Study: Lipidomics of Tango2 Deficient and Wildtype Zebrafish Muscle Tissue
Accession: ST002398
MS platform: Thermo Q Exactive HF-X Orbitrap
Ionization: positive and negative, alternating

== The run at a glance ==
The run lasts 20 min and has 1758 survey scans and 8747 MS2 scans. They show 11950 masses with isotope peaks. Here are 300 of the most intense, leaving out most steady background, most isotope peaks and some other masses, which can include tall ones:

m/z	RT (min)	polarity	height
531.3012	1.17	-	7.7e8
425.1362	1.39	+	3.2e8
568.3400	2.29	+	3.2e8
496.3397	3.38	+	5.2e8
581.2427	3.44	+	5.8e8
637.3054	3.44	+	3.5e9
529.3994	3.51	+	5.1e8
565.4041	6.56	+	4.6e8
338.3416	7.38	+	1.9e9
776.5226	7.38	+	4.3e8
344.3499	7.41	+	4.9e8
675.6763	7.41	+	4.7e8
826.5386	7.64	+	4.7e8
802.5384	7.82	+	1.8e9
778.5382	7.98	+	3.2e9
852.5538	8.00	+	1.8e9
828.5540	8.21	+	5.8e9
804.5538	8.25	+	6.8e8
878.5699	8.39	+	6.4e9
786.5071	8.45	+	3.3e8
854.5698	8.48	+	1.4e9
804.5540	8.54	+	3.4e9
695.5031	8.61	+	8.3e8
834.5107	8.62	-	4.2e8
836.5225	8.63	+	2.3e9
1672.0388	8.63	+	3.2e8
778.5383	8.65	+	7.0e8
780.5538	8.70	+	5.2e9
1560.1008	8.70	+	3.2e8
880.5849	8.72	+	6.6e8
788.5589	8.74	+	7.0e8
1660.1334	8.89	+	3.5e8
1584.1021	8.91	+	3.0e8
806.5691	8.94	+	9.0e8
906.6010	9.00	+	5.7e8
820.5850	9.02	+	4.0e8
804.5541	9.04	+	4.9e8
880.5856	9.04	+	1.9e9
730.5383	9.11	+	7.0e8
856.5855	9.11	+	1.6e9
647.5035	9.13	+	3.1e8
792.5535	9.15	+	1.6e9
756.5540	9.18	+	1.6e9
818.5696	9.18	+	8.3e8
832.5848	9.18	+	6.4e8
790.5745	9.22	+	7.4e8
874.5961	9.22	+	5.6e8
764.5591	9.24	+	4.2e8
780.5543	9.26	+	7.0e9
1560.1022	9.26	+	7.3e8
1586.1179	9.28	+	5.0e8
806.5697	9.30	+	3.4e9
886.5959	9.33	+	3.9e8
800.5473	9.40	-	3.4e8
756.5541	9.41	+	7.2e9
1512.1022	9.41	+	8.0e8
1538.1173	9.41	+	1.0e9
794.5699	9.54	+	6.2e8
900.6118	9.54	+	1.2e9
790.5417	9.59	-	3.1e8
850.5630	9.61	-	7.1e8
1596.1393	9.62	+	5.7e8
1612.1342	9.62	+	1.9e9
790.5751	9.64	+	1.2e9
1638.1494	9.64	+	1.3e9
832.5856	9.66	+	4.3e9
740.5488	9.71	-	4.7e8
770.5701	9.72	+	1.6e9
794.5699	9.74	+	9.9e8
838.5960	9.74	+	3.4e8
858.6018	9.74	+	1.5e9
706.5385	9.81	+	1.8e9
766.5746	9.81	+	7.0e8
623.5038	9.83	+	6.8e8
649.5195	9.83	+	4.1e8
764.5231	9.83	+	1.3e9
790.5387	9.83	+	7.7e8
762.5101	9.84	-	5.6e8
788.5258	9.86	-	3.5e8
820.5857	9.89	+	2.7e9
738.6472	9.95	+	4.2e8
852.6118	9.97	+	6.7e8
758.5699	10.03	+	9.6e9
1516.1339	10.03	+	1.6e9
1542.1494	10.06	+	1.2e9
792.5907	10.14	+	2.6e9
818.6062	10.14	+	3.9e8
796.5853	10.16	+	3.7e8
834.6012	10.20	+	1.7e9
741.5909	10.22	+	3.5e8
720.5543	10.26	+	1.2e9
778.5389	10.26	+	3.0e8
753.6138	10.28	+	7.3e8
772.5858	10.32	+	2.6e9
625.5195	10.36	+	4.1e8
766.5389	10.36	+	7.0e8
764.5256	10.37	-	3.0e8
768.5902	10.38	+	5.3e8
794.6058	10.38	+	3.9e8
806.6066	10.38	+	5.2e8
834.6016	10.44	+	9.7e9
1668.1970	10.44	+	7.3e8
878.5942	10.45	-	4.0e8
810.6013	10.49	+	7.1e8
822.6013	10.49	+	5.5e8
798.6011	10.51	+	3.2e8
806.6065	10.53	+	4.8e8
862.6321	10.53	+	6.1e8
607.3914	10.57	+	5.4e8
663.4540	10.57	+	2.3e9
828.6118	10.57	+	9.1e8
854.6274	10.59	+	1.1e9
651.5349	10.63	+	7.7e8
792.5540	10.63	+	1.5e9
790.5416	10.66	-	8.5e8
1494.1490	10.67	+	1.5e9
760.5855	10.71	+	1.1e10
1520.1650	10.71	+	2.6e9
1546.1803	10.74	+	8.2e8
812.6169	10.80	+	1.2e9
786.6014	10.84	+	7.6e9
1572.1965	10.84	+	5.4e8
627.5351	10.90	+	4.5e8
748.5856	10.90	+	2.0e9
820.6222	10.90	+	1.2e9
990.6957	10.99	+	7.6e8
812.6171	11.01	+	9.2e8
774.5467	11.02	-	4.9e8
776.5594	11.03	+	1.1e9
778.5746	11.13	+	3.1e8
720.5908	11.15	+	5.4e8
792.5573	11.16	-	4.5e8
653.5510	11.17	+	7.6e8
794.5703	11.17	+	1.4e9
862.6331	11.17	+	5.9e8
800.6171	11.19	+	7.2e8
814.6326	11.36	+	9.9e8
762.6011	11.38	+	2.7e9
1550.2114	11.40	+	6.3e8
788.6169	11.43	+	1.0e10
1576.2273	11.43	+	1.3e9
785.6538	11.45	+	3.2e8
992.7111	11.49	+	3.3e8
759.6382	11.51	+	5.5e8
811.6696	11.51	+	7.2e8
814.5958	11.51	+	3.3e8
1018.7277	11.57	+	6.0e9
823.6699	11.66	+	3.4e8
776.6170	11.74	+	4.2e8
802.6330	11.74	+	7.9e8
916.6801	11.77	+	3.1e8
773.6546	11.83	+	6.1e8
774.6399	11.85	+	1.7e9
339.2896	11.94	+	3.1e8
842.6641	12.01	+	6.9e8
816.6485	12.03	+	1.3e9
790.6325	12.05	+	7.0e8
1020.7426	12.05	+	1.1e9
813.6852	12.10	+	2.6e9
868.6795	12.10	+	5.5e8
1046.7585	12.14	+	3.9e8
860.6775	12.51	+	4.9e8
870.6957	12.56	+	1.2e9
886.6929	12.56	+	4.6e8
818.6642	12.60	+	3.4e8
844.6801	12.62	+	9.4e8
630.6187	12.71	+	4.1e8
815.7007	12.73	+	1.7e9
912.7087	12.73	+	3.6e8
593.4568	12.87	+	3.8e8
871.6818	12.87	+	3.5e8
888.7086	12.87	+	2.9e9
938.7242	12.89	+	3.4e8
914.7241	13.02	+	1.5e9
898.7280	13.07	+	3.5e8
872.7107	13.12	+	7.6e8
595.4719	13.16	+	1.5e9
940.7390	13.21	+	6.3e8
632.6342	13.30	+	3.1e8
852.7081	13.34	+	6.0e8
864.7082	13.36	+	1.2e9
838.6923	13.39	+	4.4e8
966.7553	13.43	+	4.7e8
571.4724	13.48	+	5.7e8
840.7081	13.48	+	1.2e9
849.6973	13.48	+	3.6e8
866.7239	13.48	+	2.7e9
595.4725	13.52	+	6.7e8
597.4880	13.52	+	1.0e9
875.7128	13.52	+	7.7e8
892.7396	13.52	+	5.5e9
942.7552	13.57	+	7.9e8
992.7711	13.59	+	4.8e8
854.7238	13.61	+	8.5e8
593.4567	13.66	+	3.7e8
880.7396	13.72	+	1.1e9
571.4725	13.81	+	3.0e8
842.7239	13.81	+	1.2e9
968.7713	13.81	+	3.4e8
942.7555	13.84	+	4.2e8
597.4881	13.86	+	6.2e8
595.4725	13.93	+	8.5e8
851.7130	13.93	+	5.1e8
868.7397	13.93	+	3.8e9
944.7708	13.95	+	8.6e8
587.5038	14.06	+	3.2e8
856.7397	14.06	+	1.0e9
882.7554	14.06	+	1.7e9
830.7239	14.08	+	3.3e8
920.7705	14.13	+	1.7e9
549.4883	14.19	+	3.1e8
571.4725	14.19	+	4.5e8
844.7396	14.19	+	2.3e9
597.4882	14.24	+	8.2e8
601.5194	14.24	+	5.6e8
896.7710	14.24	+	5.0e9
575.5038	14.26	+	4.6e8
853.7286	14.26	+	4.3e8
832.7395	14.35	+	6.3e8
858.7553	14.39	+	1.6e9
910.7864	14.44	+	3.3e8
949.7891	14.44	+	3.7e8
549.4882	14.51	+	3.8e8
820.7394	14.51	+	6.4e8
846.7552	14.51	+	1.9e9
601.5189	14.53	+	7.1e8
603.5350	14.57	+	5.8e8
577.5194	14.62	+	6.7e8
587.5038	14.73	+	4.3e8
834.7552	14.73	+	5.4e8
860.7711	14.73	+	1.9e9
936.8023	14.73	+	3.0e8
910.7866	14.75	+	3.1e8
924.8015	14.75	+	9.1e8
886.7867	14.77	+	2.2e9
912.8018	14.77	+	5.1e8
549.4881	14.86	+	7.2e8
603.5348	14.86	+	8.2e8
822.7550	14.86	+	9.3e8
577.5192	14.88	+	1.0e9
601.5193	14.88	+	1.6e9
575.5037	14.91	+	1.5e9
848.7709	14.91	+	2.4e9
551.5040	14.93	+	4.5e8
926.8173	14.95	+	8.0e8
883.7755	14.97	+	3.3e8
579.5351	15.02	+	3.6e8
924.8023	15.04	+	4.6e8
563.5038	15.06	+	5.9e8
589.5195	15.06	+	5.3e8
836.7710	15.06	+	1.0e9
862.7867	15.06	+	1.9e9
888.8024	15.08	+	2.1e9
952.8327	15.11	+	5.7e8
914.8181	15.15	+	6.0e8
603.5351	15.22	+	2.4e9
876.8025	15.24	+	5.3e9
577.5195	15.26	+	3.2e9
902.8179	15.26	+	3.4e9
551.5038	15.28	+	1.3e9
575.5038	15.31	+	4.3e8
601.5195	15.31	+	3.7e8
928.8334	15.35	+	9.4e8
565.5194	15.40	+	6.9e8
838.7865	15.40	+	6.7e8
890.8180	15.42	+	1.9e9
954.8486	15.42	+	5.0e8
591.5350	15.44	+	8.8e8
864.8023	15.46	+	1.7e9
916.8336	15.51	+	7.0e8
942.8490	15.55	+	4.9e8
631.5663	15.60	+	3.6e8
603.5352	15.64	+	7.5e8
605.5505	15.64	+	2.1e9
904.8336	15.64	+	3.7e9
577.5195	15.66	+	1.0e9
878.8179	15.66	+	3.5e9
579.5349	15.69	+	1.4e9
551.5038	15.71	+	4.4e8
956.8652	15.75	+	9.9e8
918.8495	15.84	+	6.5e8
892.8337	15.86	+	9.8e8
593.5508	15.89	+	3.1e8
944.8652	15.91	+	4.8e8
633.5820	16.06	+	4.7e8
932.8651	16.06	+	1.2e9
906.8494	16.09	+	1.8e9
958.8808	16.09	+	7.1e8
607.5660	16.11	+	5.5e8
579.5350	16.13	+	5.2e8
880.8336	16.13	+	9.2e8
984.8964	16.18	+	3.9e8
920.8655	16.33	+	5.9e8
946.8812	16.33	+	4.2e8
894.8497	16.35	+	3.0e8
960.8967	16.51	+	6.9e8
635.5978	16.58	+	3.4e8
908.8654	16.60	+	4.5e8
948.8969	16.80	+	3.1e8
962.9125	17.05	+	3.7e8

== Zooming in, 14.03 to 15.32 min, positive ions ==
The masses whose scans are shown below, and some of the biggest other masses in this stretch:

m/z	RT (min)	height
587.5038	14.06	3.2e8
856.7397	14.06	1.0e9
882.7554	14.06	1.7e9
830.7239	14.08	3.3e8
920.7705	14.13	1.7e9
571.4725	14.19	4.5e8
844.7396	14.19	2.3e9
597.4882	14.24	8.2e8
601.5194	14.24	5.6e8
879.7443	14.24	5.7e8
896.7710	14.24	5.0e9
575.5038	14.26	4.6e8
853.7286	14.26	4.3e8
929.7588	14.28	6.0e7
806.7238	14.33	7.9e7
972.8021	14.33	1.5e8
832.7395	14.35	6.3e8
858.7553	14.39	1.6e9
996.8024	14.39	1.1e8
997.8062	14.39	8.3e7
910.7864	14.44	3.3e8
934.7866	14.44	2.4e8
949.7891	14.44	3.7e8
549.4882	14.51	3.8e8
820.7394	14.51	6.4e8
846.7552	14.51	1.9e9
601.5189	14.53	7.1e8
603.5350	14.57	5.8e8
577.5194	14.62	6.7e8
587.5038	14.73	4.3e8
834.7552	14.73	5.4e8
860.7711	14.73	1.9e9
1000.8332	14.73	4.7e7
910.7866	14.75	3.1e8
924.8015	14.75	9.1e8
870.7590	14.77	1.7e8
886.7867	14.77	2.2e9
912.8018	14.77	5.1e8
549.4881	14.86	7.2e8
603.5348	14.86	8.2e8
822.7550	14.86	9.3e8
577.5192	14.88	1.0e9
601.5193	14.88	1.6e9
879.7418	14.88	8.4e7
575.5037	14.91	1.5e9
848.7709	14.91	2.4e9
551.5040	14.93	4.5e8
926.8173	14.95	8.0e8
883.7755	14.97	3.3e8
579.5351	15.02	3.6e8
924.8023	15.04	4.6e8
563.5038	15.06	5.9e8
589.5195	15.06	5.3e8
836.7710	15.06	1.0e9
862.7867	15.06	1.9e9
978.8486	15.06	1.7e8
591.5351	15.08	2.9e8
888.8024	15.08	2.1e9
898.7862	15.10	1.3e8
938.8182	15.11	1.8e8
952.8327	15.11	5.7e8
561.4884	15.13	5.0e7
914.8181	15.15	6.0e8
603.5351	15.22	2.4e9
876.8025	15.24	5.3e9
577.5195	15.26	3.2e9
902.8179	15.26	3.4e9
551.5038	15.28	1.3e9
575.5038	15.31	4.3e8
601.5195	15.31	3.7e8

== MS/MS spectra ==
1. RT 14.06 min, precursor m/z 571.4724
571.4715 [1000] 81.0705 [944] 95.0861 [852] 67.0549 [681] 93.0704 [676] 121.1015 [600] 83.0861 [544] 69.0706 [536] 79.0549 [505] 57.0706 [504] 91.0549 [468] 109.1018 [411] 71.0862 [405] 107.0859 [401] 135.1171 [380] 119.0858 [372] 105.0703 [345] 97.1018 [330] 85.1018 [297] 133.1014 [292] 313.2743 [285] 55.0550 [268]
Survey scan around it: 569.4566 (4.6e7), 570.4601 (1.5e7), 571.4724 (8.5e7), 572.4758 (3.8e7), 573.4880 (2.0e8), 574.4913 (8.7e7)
Composition C35H64NaO4+; not identified further. Another ion of the same compound would help confirm this.
Assigned peaks: 571.4715: C35H64NaO4+ precursor; 313.2743: C19H37O3+; 135.1171: C10H15+; 133.1014: C10H13+; 121.1015: C9H13+; 119.0858: C9H11+; 109.1018: C8H13+; 107.0859: C8H11+; 105.0703: C8H9+; 97.1018: C7H13+; 95.0861: C7H11+; 93.0704: C7H9+; 91.0549: C7H7+; 85.1018: C6H13+; 83.0861: C6H11+; 81.0705: C6H9+; 79.0549: C6H7+; 71.0862: C5H11+; 69.0706: C5H9+; 67.0549: C5H7+; 57.0706: C4H9+; 55.0550: C4H7+

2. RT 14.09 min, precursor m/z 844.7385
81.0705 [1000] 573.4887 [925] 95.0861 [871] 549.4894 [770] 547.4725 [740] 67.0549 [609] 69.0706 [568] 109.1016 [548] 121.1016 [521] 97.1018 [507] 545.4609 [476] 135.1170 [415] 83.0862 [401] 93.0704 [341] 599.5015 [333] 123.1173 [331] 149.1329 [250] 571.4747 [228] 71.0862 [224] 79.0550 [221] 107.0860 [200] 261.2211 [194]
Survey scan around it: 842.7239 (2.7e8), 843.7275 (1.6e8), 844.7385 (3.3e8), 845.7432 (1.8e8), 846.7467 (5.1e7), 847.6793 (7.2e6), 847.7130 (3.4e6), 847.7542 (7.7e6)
[M+NH4]+ of TG 50:4, C53H94O6 (rule-based lipid annotation). Only the total of carbons and double bonds is known.
Assigned peaks: 573.4887: C37H65O4+; 571.4747: C37H63O4+; 549.4894: C35H65O4+; 149.1329: C11H17+; 135.1170: C10H15+; 123.1173: C9H15+; 121.1016: C9H13+; 109.1016: C8H13+; 107.0860: C8H11+; 97.1018: C7H13+; 95.0861: C7H11+; 93.0704: C7H9+; 83.0862: C6H11+; 81.0705: C6H9+; 79.0550: C6H7+; 71.0862: C5H11+; 69.0706: C5H9+; 67.0549: C5H7+

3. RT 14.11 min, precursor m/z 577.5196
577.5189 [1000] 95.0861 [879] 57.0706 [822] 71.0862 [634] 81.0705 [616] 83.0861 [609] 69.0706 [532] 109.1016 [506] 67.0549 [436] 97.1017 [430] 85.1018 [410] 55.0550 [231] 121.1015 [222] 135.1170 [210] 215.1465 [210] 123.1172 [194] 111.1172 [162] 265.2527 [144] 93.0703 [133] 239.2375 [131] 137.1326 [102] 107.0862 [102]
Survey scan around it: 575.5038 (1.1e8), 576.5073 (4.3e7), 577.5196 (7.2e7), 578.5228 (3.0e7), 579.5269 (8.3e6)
Composition C37H69O4+; not identified further. Likely class: Glycerolipids.
Assigned peaks: 577.5189: C37H69O4+ precursor; 239.2375: C16H31O+; 137.1326: C10H17+; 135.1170: C10H15+; 123.1172: C9H15+; 121.1015: C9H13+; 111.1172: C8H15+; 109.1016: C8H13+; 107.0862: C8H11+; 97.1017: C7H13+; 95.0861: C7H11+; 93.0703: C7H9+; 85.1018: C6H13+; 83.0861: C6H11+; 81.0705: C6H9+; 71.0862: C5H11+; 69.0706: C5H9+; 67.0549: C5H7+; 57.0706: C4H9+; 55.0550: C4H7+

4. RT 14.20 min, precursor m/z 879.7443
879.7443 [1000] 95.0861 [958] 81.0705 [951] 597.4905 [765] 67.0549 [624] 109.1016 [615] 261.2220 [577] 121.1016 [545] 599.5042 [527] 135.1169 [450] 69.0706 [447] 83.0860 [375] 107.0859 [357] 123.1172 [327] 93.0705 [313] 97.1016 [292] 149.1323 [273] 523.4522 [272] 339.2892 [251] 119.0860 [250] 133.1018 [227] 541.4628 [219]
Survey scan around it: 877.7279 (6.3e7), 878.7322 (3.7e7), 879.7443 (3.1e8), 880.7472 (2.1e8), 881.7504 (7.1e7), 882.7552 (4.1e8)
C57H99O6+; most likely C57H98O6 as [M+H]+. No structure assigned. Likely class: Glycerolipids.
Assigned peaks: 879.7443: C57H99O6+ precursor; 599.5042: C39H67O4+; 597.4905: C39H65O4+; 541.4628: C36H61O3+; 523.4522: C36H59O2+; 261.2220: C18H29O+; 149.1323: C11H17+; 135.1169: C10H15+; 133.1018: C10H13+; 123.1172: C9H15+; 121.1016: C9H13+; 119.0860: C9H11+; 109.1016: C8H13+; 107.0859: C8H11+; 97.1016: C7H13+; 95.0861: C7H11+; 93.0705: C7H9+; 83.0860: C6H11+; 81.0705: C6H9+; 69.0706: C5H9+; 67.0549: C5H7+

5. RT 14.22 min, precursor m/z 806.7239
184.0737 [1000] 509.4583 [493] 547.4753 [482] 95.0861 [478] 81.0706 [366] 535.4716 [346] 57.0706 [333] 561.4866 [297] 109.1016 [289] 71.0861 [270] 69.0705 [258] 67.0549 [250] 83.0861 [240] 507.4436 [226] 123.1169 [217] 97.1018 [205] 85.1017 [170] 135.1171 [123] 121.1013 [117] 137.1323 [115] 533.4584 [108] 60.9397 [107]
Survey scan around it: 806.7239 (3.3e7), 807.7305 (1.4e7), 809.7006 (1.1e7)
Lipid: TG 47:2 (C50H92O6, [M+NH4]+).
Assigned peaks: 547.4753: C35H63O4+; 533.4584: C34H61O4+; 509.4583: C32H61O4+; 507.4436: C32H59O4+; 137.1323: C10H17+; 135.1171: C10H15+; 123.1169: C9H15+; 121.1013: C9H13+; 109.1016: C8H13+; 97.1018: C7H13+; 95.0861: C7H11+; 85.1017: C6H13+; 83.0861: C6H11+; 81.0706: C6H9+; 71.0861: C5H11+; 69.0705: C5H9+; 67.0549: C5H7+; 57.0706: C4H9+

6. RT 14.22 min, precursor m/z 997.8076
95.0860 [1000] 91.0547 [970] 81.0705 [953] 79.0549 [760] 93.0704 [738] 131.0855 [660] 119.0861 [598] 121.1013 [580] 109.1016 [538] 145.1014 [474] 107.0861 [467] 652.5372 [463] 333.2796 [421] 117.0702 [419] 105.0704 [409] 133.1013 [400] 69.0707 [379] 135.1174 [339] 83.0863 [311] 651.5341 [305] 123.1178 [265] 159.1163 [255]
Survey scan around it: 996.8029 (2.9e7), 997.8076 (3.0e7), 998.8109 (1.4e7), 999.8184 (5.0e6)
Ion formula probably C65H106NO6+.

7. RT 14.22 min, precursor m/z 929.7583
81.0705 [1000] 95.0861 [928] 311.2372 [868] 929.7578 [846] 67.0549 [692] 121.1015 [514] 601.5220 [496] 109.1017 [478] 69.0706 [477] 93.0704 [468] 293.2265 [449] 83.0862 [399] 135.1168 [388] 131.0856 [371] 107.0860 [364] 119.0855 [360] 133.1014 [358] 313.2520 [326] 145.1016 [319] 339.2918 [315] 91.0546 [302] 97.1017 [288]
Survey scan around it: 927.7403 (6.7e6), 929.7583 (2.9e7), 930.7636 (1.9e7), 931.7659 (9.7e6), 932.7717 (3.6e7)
Fragments with one fitting formula: 145.1016 C11H13+, 133.1014 C10H13+, 131.0856 C10H11+, 121.1015 C9H13+, 119.0855 C9H11+, 109.1017 C8H13+, 107.0860 C8H11+, 97.1017 C7H13+, 95.0861 C7H11+, 93.0704 C7H9+, 91.0546 C7H7+, 83.0862 C6H11+, 81.0705 C6H9+, 69.0706 C5H9+, 67.0549 C5H7+.

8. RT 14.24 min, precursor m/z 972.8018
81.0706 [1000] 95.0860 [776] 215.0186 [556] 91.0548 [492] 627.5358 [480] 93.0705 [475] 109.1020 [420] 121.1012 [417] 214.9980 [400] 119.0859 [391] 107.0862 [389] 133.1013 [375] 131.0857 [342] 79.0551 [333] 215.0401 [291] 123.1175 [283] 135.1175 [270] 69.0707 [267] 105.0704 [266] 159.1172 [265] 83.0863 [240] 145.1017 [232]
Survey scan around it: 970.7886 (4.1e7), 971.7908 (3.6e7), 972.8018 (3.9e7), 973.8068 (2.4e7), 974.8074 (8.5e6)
Level 3: TG 60:10 | C63H102O6 | [M+NH4]+. Sum composition; the individual chains are not resolved.
Assigned peaks: 627.5358: C41H71O4+; 159.1172: C12H15+; 145.1017: C11H13+; 135.1175: C10H15+; 133.1013: C10H13+; 131.0857: C10H11+; 123.1175: C9H15+; 121.1012: C9H13+; 119.0859: C9H11+; 109.1020: C8H13+; 107.0862: C8H11+; 105.0704: C8H9+; 95.0860: C7H11+; 93.0705: C7H9+; 91.0548: C7H7+; 83.0863: C6H11+; 81.0706: C6H9+; 79.0551: C6H7+; 69.0707: C5H9+

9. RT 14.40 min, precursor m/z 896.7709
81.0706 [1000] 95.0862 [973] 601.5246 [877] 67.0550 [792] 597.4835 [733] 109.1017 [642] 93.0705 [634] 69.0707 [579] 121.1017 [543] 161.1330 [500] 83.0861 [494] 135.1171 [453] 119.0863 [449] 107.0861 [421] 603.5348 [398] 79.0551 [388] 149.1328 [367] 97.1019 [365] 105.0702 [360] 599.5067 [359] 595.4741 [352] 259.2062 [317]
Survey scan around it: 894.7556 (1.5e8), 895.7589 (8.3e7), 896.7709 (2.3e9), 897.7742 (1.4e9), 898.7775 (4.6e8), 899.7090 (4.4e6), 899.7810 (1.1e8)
Comes out with scan 4, and the two masses fit one molecule, C57H98O6, as [M+H]+ there and [M+NH4]+ here. Level 3: TG 54:6 | C57H98O6 | [M+NH4]+.
Assigned peaks: 599.5067: C39H67O4+; 595.4741: C39H63O4+; 259.2062: C18H27O+; 161.1330: C12H17+; 149.1328: C11H17+; 135.1171: C10H15+; 121.1017: C9H13+; 119.0863: C9H11+; 109.1017: C8H13+; 107.0861: C8H11+; 105.0702: C8H9+; 97.1019: C7H13+; 95.0862: C7H11+; 93.0705: C7H9+; 83.0861: C6H11+; 81.0706: C6H9+; 79.0551: C6H7+; 69.0707: C5H9+; 67.0550: C5H7+

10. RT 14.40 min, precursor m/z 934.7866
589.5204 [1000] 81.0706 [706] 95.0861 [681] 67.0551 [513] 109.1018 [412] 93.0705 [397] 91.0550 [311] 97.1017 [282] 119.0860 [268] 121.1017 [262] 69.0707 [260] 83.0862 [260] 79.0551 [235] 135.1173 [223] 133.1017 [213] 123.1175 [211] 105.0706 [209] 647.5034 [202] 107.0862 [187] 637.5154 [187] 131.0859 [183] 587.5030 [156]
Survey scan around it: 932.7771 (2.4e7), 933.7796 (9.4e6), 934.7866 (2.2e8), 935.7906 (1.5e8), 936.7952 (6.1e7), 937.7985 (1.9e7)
C60H104NO6+; most likely C60H100O6 as [M+NH4]+. No structure assigned. Likely class: Glycerolipids.
Assigned peaks: 589.5204: C38H69O4+; 135.1173: C10H15+; 133.1017: C10H13+; 131.0859: C10H11+; 123.1175: C9H15+; 121.1017: C9H13+; 119.0860: C9H11+; 109.1018: C8H13+; 107.0862: C8H11+; 105.0706: C8H9+; 97.1017: C7H13+; 95.0861: C7H11+; 93.0705: C7H9+; 91.0550: C7H7+; 83.0862: C6H11+; 81.0706: C6H9+; 79.0551: C6H7+; 69.0707: C5H9+; 67.0551: C5H7+

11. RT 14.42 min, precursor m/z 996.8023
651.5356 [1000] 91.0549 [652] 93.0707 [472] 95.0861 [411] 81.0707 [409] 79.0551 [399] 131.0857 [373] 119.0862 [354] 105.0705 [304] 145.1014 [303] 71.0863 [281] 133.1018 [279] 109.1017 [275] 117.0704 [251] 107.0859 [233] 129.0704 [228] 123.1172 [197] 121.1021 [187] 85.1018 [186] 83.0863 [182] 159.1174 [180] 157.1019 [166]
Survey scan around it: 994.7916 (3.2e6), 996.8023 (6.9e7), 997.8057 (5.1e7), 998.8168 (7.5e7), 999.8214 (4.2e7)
Ion formula probably C63H107NNaO6+. Another ion of the same compound would help confirm this.
Assigned peaks: 159.1174: C12H15+; 157.1019: C12H13+; 145.1014: C11H13+; 133.1018: C10H13+; 131.0857: C10H11+; 129.0704: C10H9+; 123.1172: C9H15+; 121.1021: C9H13+; 119.0862: C9H11+; 117.0704: C9H9+; 109.1017: C8H13+; 107.0859: C8H11+; 105.0705: C8H9+; 95.0861: C7H11+; 93.0707: C7H9+; 91.0549: C7H7+; 85.1018: C6H13+; 83.0863: C6H11+; 81.0707: C6H9+; 79.0551: C6H7+; 71.0863: C5H11+

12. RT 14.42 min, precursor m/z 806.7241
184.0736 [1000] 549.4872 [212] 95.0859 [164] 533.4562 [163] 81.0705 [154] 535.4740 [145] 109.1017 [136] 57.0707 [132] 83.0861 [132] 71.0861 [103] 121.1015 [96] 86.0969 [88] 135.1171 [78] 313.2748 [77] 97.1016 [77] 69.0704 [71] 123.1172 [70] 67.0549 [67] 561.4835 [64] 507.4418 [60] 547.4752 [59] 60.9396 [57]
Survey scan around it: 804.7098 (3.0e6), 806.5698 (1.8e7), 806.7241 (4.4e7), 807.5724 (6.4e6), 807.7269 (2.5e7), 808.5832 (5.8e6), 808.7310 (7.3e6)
Level 3: TG 47:2 | C50H92O6 | [M+NH4]+.
Assigned peaks: 547.4752: C35H63O4+; 535.4740: C34H63O4+; 507.4418: C32H59O4+; 313.2748: C19H37O3+; 135.1171: C10H15+; 123.1172: C9H15+; 121.1015: C9H13+; 109.1017: C8H13+; 97.1016: C7H13+; 95.0859: C7H11+; 83.0861: C6H11+; 81.0705: C6H9+; 71.0861: C5H11+; 69.0704: C5H9+; 67.0549: C5H7+; 57.0707: C4H9+

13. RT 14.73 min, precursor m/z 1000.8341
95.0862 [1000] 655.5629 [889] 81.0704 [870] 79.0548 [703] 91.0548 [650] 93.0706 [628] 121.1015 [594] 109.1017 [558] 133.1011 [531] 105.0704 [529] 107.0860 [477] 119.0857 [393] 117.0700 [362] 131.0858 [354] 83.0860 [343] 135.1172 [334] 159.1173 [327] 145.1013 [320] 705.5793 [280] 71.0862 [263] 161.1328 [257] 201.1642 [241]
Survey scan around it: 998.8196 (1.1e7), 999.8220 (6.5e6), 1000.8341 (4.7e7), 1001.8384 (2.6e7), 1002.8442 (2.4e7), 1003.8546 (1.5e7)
Composition C65H110NO6+; not identified further. Likely class: Glycerolipids.
Assigned peaks: 201.1642: C15H21+; 161.1328: C12H17+; 159.1173: C12H15+; 145.1013: C11H13+; 135.1172: C10H15+; 133.1011: C10H13+; 131.0858: C10H11+; 121.1015: C9H13+; 119.0857: C9H11+; 117.0700: C9H9+; 109.1017: C8H13+; 107.0860: C8H11+; 105.0704: C8H9+; 95.0862: C7H11+; 93.0706: C7H9+; 91.0548: C7H7+; 83.0860: C6H11+; 81.0704: C6H9+; 79.0548: C6H7+; 71.0862: C5H11+

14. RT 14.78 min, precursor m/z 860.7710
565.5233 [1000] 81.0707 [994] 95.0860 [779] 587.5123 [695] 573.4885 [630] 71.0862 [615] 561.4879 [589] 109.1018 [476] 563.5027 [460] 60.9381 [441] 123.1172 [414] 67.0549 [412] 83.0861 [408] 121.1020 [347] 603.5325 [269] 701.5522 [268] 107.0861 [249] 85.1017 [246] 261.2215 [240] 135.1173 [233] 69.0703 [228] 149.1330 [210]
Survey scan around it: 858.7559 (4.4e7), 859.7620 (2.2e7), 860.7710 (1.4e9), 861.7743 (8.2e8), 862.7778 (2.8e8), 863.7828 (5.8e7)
Ion formula probably C54H102NO6+.
Assigned peaks: 573.4885: C37H65O4+; 565.5233: C36H69O4+; 261.2215: C18H29O+; 149.1330: C11H17+; 135.1173: C10H15+; 123.1172: C9H15+; 121.1020: C9H13+; 109.1018: C8H13+; 107.0861: C8H11+; 95.0860: C7H11+; 85.1017: C6H13+; 83.0861: C6H11+; 81.0707: C6H9+; 71.0862: C5H11+; 69.0703: C5H9+; 67.0549: C5H7+

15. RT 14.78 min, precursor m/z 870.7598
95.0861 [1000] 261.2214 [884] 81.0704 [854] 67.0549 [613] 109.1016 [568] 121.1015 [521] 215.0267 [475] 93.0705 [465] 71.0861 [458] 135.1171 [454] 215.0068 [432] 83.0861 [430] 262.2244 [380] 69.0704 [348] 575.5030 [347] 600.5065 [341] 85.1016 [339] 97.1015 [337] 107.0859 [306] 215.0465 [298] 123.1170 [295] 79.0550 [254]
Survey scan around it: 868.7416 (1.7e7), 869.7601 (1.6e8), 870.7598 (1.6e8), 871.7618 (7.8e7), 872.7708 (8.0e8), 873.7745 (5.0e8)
Ion formula probably C56H101O6+.

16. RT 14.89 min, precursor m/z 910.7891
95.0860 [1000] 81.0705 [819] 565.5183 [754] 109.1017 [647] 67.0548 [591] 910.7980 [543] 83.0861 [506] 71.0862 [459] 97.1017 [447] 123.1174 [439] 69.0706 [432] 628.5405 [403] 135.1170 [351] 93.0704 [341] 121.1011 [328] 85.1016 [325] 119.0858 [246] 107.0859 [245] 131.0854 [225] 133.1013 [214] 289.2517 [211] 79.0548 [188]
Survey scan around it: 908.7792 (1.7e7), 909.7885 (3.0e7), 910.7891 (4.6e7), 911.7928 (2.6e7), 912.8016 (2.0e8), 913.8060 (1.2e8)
Fragments with one fitting formula: 135.1170 C10H15+, 133.1013 C10H13+, 123.1174 C9H15+, 121.1011 C9H13+, 119.0858 C9H11+, 109.1017 C8H13+, 107.0859 C8H11+, 97.1017 C7H13+, 95.0860 C7H11+, 93.0704 C7H9+, 85.1016 C6H13+, 83.0861 C6H11+, 81.0705 C6H9+, 79.0548 C6H7+, 71.0862 C5H11+, 69.0706 C5H9+, 67.0548 C5H7+. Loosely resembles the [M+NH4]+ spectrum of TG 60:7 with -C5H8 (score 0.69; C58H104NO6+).

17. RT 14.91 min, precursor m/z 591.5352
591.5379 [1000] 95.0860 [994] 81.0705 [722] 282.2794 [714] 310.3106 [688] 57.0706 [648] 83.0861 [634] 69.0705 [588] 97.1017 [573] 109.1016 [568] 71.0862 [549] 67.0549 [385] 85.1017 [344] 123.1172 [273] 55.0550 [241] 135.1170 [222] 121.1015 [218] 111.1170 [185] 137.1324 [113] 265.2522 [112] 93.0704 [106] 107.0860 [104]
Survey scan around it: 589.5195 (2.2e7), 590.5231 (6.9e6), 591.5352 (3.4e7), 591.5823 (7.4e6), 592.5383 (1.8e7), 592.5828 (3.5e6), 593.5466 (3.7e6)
C38H71O4+; most likely C38H72O5 as [M+H-H2O]+. No structure assigned. Likely class: Glycerolipids.
Assigned peaks: 591.5379: C38H71O4+ precursor; 137.1324: C10H17+; 135.1170: C10H15+; 123.1172: C9H15+; 121.1015: C9H13+; 111.1170: C8H15+; 109.1016: C8H13+; 107.0860: C8H11+; 97.1017: C7H13+; 95.0860: C7H11+; 93.0704: C7H9+; 85.1017: C6H13+; 83.0861: C6H11+; 81.0705: C6H9+; 71.0862: C5H11+; 69.0705: C5H9+; 67.0549: C5H7+; 57.0706: C4H9+; 55.0550: C4H7+

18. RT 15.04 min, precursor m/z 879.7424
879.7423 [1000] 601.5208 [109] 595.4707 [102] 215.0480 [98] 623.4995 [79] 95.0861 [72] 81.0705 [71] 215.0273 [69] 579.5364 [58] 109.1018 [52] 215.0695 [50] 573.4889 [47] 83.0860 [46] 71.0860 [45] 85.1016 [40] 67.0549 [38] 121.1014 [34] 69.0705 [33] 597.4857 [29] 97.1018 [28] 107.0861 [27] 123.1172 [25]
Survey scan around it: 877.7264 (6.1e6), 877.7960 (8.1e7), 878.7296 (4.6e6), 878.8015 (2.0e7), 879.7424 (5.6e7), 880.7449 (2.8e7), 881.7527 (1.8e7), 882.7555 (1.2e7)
C55H100NaO6+; most likely C55H100O6 as [M+Na]+. No structure assigned. Likely class: Glycerolipids. A better scan would help confirm this.
Assigned peaks: 879.7423: C55H100NaO6+ precursor; 595.4707: C37H64NaO4+; 215.0695: C11H12NaO3+; 123.1172: C9H15+; 121.1014: C9H13+; 109.1018: C8H13+; 107.0861: C8H11+; 97.1018: C7H13+; 95.0861: C7H11+; 85.1016: C6H13+; 83.0860: C6H11+; 81.0705: C6H9+; 71.0860: C5H11+; 69.0705: C5H9+; 67.0549: C5H7+

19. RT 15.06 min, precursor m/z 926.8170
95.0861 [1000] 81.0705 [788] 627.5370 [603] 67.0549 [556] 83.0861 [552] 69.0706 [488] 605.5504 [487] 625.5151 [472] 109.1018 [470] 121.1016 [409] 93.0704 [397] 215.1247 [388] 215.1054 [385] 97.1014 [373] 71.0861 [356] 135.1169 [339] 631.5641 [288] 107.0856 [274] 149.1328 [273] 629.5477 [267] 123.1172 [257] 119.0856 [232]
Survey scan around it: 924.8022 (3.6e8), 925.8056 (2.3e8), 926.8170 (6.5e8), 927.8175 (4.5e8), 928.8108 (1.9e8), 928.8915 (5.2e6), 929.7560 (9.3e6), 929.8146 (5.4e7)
[M+NH4]+ of TG 56:5, C59H104O6 (rule-based lipid annotation).
Assigned peaks: 627.5370: C41H71O4+; 149.1328: C11H17+; 135.1169: C10H15+; 123.1172: C9H15+; 121.1016: C9H13+; 119.0856: C9H11+; 109.1018: C8H13+; 107.0856: C8H11+; 97.1014: C7H13+; 95.0861: C7H11+; 93.0704: C7H9+; 83.0861: C6H11+; 81.0705: C6H9+; 71.0861: C5H11+; 69.0706: C5H9+; 67.0549: C5H7+

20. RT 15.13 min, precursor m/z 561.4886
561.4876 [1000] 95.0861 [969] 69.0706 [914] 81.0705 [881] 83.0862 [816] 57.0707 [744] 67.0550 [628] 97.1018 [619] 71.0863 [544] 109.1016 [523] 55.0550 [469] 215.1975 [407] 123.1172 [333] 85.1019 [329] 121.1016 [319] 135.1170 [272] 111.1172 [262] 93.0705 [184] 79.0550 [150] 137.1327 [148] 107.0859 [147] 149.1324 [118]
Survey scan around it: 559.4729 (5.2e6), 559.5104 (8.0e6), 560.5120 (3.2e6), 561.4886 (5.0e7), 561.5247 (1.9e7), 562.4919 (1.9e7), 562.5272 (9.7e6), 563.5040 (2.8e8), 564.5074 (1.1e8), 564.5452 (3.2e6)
Composition C36H65O4+; not identified further.
Assigned peaks: 561.4876: C36H65O4+ precursor; 149.1324: C11H17+; 137.1327: C10H17+; 135.1170: C10H15+; 123.1172: C9H15+; 121.1016: C9H13+; 111.1172: C8H15+; 109.1016: C8H13+; 107.0859: C8H11+; 97.1018: C7H13+; 95.0861: C7H11+; 93.0705: C7H9+; 85.1019: C6H13+; 83.0862: C6H11+; 81.0705: C6H9+; 79.0550: C6H7+; 71.0863: C5H11+; 69.0706: C5H9+; 67.0550: C5H7+; 57.0707: C4H9+; 55.0550: C4H7+

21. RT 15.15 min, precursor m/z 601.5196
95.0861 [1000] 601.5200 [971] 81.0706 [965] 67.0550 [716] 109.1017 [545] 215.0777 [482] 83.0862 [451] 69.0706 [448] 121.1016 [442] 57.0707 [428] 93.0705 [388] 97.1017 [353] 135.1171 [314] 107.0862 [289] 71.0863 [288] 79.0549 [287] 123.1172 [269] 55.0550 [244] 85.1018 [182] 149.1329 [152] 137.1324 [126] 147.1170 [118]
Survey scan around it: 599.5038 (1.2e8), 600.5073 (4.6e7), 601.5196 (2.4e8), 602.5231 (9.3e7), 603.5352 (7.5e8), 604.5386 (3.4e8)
Composition C39H69O4+; not identified further. Likely class: Glycerolipids.
Assigned peaks: 601.5200: C39H69O4+ precursor; 149.1329: C11H17+; 147.1170: C11H15+; 137.1324: C10H17+; 135.1171: C10H15+; 123.1172: C9H15+; 121.1016: C9H13+; 109.1017: C8H13+; 107.0862: C8H11+; 97.1017: C7H13+; 95.0861: C7H11+; 93.0705: C7H9+; 85.1018: C6H13+; 83.0862: C6H11+; 81.0706: C6H9+; 79.0549: C6H7+; 71.0863: C5H11+; 69.0706: C5H9+; 67.0550: C5H7+; 57.0707: C4H9+; 55.0550: C4H7+

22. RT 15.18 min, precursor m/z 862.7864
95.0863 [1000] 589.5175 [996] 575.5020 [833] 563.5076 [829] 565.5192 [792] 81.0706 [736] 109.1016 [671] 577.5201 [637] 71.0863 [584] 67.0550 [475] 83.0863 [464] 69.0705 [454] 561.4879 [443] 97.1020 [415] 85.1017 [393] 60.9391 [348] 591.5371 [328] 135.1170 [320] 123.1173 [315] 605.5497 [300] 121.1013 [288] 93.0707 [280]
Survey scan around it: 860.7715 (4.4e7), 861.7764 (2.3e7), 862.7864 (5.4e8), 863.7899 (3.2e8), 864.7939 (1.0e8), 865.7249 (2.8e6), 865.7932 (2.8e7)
triacylglycerol; TG 51:2; C54H100O6; [M+NH4]+.
Assigned peaks: 591.5371: C38H71O4+; 577.5201: C37H69O4+; 563.5076: C36H67O4+; 135.1170: C10H15+; 123.1173: C9H15+; 121.1013: C9H13+; 109.1016: C8H13+; 97.1020: C7H13+; 95.0863: C7H11+; 93.0707: C7H9+; 85.1017: C6H13+; 83.0863: C6H11+; 81.0706: C6H9+; 71.0863: C5H11+; 69.0705: C5H9+; 67.0550: C5H7+

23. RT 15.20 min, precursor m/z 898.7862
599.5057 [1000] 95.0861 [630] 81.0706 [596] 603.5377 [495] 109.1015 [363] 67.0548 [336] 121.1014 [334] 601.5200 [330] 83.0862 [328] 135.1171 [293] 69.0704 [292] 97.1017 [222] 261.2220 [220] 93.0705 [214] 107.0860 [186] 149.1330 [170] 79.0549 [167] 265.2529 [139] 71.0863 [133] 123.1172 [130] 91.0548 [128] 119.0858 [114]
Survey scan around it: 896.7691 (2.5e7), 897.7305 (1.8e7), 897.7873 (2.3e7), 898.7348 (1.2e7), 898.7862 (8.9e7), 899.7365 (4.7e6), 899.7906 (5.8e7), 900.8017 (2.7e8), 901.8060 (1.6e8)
Ion formula probably C55H105NNaO6+. Another ion of the same compound would help confirm this.
Assigned peaks: 603.5377: C39H71O4+; 599.5057: C37H68NaO4+; 265.2529: C18H33O+; 261.2220: C18H29O+; 149.1330: C11H17+; 135.1171: C10H15+; 123.1172: C9H15+; 121.1014: C9H13+; 119.0858: C9H11+; 109.1015: C8H13+; 107.0860: C8H11+; 97.1017: C7H13+; 95.0861: C7H11+; 93.0705: C7H9+; 91.0548: C7H7+; 83.0862: C6H11+; 81.0706: C6H9+; 79.0549: C6H7+; 71.0863: C5H11+; 69.0704: C5H9+; 67.0548: C5H7+

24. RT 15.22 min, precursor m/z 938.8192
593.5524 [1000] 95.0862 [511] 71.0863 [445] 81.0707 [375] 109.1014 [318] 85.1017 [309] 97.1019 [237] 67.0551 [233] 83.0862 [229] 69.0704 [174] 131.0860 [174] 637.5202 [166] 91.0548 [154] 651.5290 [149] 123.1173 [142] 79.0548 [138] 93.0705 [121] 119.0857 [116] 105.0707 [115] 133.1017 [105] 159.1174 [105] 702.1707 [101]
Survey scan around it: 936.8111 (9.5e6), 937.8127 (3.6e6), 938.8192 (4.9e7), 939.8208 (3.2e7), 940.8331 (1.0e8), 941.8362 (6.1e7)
C60H108NO6+; most likely C60H104O6 as [M+NH4]+. No structure assigned. Likely class: Glycerolipids.
Assigned peaks: 637.5202: C42H69O4+; 593.5524: C38H73O4+; 159.1174: C12H15+; 133.1017: C10H13+; 131.0860: C10H11+; 123.1173: C9H15+; 119.0857: C9H11+; 109.1014: C8H13+; 105.0707: C8H9+; 97.1019: C7H13+; 95.0862: C7H11+; 93.0705: C7H9+; 91.0548: C7H7+; 85.1017: C6H13+; 83.0862: C6H11+; 81.0707: C6H9+; 79.0548: C6H7+; 71.0863: C5H11+; 69.0704: C5H9+; 67.0551: C5H7+

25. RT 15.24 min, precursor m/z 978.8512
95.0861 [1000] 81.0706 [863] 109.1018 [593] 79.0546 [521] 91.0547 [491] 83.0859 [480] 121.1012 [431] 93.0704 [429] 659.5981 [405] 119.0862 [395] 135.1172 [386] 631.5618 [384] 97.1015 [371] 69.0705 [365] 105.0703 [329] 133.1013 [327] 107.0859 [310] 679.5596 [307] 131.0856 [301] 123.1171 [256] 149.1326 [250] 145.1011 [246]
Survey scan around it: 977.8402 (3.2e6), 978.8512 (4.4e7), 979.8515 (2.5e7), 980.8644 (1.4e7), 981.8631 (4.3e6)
Ion formula probably C63H112NO6+.
Assigned peaks: 659.5981: C43H79O4+; 149.1326: C11H17+; 145.1011: C11H13+; 135.1172: C10H15+; 133.1013: C10H13+; 131.0856: C10H11+; 123.1171: C9H15+; 121.1012: C9H13+; 119.0862: C9H11+; 109.1018: C8H13+; 107.0859: C8H11+; 105.0703: C8H9+; 97.1015: C7H13+; 95.0861: C7H11+; 93.0704: C7H9+; 91.0547: C7H7+; 83.0859: C6H11+; 81.0706: C6H9+; 79.0546: C6H7+; 69.0705: C5H9+

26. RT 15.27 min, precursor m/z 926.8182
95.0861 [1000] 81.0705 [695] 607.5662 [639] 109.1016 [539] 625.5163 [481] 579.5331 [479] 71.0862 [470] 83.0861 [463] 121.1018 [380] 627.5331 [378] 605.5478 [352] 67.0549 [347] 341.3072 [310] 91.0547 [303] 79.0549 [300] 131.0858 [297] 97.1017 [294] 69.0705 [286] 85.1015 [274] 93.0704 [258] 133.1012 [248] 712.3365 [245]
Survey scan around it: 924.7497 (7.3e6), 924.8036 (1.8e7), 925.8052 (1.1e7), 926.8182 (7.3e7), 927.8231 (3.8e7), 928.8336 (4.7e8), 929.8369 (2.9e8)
Ion formula probably C59H108NO6+.
Assigned peaks: 341.3072: C21H41O3+; 133.1012: C10H13+; 131.0858: C10H11+; 121.1018: C9H13+; 109.1016: C8H13+; 97.1017: C7H13+; 95.0861: C7H11+; 93.0704: C7H9+; 91.0547: C7H7+; 85.1015: C6H13+; 83.0861: C6H11+; 81.0705: C6H9+; 79.0549: C6H7+; 71.0862: C5H11+; 69.0705: C5H9+; 67.0549: C5H7+

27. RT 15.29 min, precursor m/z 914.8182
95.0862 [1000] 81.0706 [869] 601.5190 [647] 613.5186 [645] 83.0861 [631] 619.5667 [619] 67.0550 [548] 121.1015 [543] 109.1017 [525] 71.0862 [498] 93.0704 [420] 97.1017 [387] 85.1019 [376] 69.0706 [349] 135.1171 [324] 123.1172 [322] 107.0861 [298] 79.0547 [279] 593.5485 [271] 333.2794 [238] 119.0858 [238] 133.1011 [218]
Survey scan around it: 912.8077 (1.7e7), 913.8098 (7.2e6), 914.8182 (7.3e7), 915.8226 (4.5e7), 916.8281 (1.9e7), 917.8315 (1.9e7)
Lipid: TG 55:4 (C58H104O6, [M+NH4]+).
Assigned peaks: 619.5667: C40H75O4+; 333.2794: C22H37O2+; 135.1171: C10H15+; 133.1011: C10H13+; 123.1172: C9H15+; 121.1015: C9H13+; 119.0858: C9H11+; 109.1017: C8H13+; 107.0861: C8H11+; 97.1017: C7H13+; 95.0862: C7H11+; 93.0704: C7H9+; 85.1019: C6H13+; 83.0861: C6H11+; 81.0706: C6H9+; 79.0547: C6H7+; 71.0862: C5H11+; 69.0706: C5H9+; 67.0550: C5H7+

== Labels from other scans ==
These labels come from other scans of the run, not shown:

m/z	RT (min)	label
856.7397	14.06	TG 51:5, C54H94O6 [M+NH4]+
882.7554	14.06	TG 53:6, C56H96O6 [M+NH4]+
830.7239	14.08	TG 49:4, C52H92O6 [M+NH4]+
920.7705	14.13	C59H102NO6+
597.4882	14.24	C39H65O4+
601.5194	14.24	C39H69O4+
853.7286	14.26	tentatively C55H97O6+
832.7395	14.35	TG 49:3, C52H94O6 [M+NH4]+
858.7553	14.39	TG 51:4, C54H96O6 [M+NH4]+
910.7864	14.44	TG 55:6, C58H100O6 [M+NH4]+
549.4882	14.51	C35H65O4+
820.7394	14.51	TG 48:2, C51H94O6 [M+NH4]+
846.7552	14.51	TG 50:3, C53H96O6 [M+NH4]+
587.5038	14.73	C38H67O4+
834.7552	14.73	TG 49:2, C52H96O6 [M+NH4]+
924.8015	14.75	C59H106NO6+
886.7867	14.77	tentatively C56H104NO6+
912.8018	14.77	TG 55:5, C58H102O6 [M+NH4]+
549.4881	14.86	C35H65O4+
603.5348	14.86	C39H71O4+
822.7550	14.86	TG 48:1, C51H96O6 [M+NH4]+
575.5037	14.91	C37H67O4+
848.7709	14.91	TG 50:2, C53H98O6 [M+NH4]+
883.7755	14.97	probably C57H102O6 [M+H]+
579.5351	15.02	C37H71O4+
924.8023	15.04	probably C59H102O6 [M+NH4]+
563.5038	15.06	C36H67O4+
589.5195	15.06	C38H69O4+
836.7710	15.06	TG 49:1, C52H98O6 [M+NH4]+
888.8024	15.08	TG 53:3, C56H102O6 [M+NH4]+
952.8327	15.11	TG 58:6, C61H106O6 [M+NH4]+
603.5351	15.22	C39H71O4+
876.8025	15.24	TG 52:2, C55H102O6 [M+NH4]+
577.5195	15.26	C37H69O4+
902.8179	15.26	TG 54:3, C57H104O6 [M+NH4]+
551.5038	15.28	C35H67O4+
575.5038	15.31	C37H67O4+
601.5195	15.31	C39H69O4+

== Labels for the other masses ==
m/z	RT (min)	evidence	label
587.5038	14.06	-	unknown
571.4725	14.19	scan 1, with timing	C35H64NaO4+, probably an in-source fragment of the molecule that gives 844.7396 (TG 50:4)
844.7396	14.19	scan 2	TG 50:4, C53H94O6 [M+NH4]+
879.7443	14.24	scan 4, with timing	probably [M+H]+ of the molecule that gives 896.7710 (TG 54:6)
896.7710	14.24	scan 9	TG 54:6, C57H98O6 [M+NH4]+
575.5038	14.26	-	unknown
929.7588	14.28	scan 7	unknown
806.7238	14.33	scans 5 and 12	TG 47:2, C50H92O6 [M+NH4]+
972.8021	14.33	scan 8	TG 60:10, C63H102O6 [M+NH4]+
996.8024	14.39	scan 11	tentatively C63H107NNaO6+
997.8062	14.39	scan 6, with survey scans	probably an isotope peak of 996.8024
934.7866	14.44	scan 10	probably C60H100O6 [M+NH4]+
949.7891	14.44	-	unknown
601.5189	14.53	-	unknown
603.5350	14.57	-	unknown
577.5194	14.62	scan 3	C37H69O4+
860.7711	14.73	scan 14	tentatively C54H102NO6+
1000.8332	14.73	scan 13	C65H110NO6+
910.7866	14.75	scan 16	unknown
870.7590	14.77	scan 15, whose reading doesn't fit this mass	unknown
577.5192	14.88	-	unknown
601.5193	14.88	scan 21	C39H69O4+
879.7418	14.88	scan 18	probably C55H100O6 [M+Na]+
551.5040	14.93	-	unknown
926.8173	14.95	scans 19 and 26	TG 56:5, C59H104O6 [M+NH4]+
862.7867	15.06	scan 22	TG 51:2, C54H100O6 [M+NH4]+
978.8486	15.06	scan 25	tentatively C63H112NO6+
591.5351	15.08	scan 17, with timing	C38H71O4+, probably an in-source fragment of the molecule that gives 862.7867 (TG 51:2)
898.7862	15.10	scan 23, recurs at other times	tentatively C55H105NNaO6+ (perhaps background, or a peak's tail)
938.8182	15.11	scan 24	probably C60H104O6 [M+NH4]+
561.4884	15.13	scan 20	C36H65O4+
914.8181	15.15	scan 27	TG 55:4, C58H104O6 [M+NH4]+

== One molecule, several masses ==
- At 14.19 min, 2 masses probably come from one molecule, TG 50:4 (C53H94O6): 844.7396 [M+NH4]+ and 571.4725 fragment.
- At 14.24 min, 2 masses probably come from one molecule, TG 54:6 (C57H98O6): 896.7710 [M+NH4]+ and 879.7443 [M+H]+.
- At 15.06 min, 2 masses probably come from one molecule, TG 51:2 (C54H100O6): 862.7867 [M+NH4]+ and 591.5351 fragment.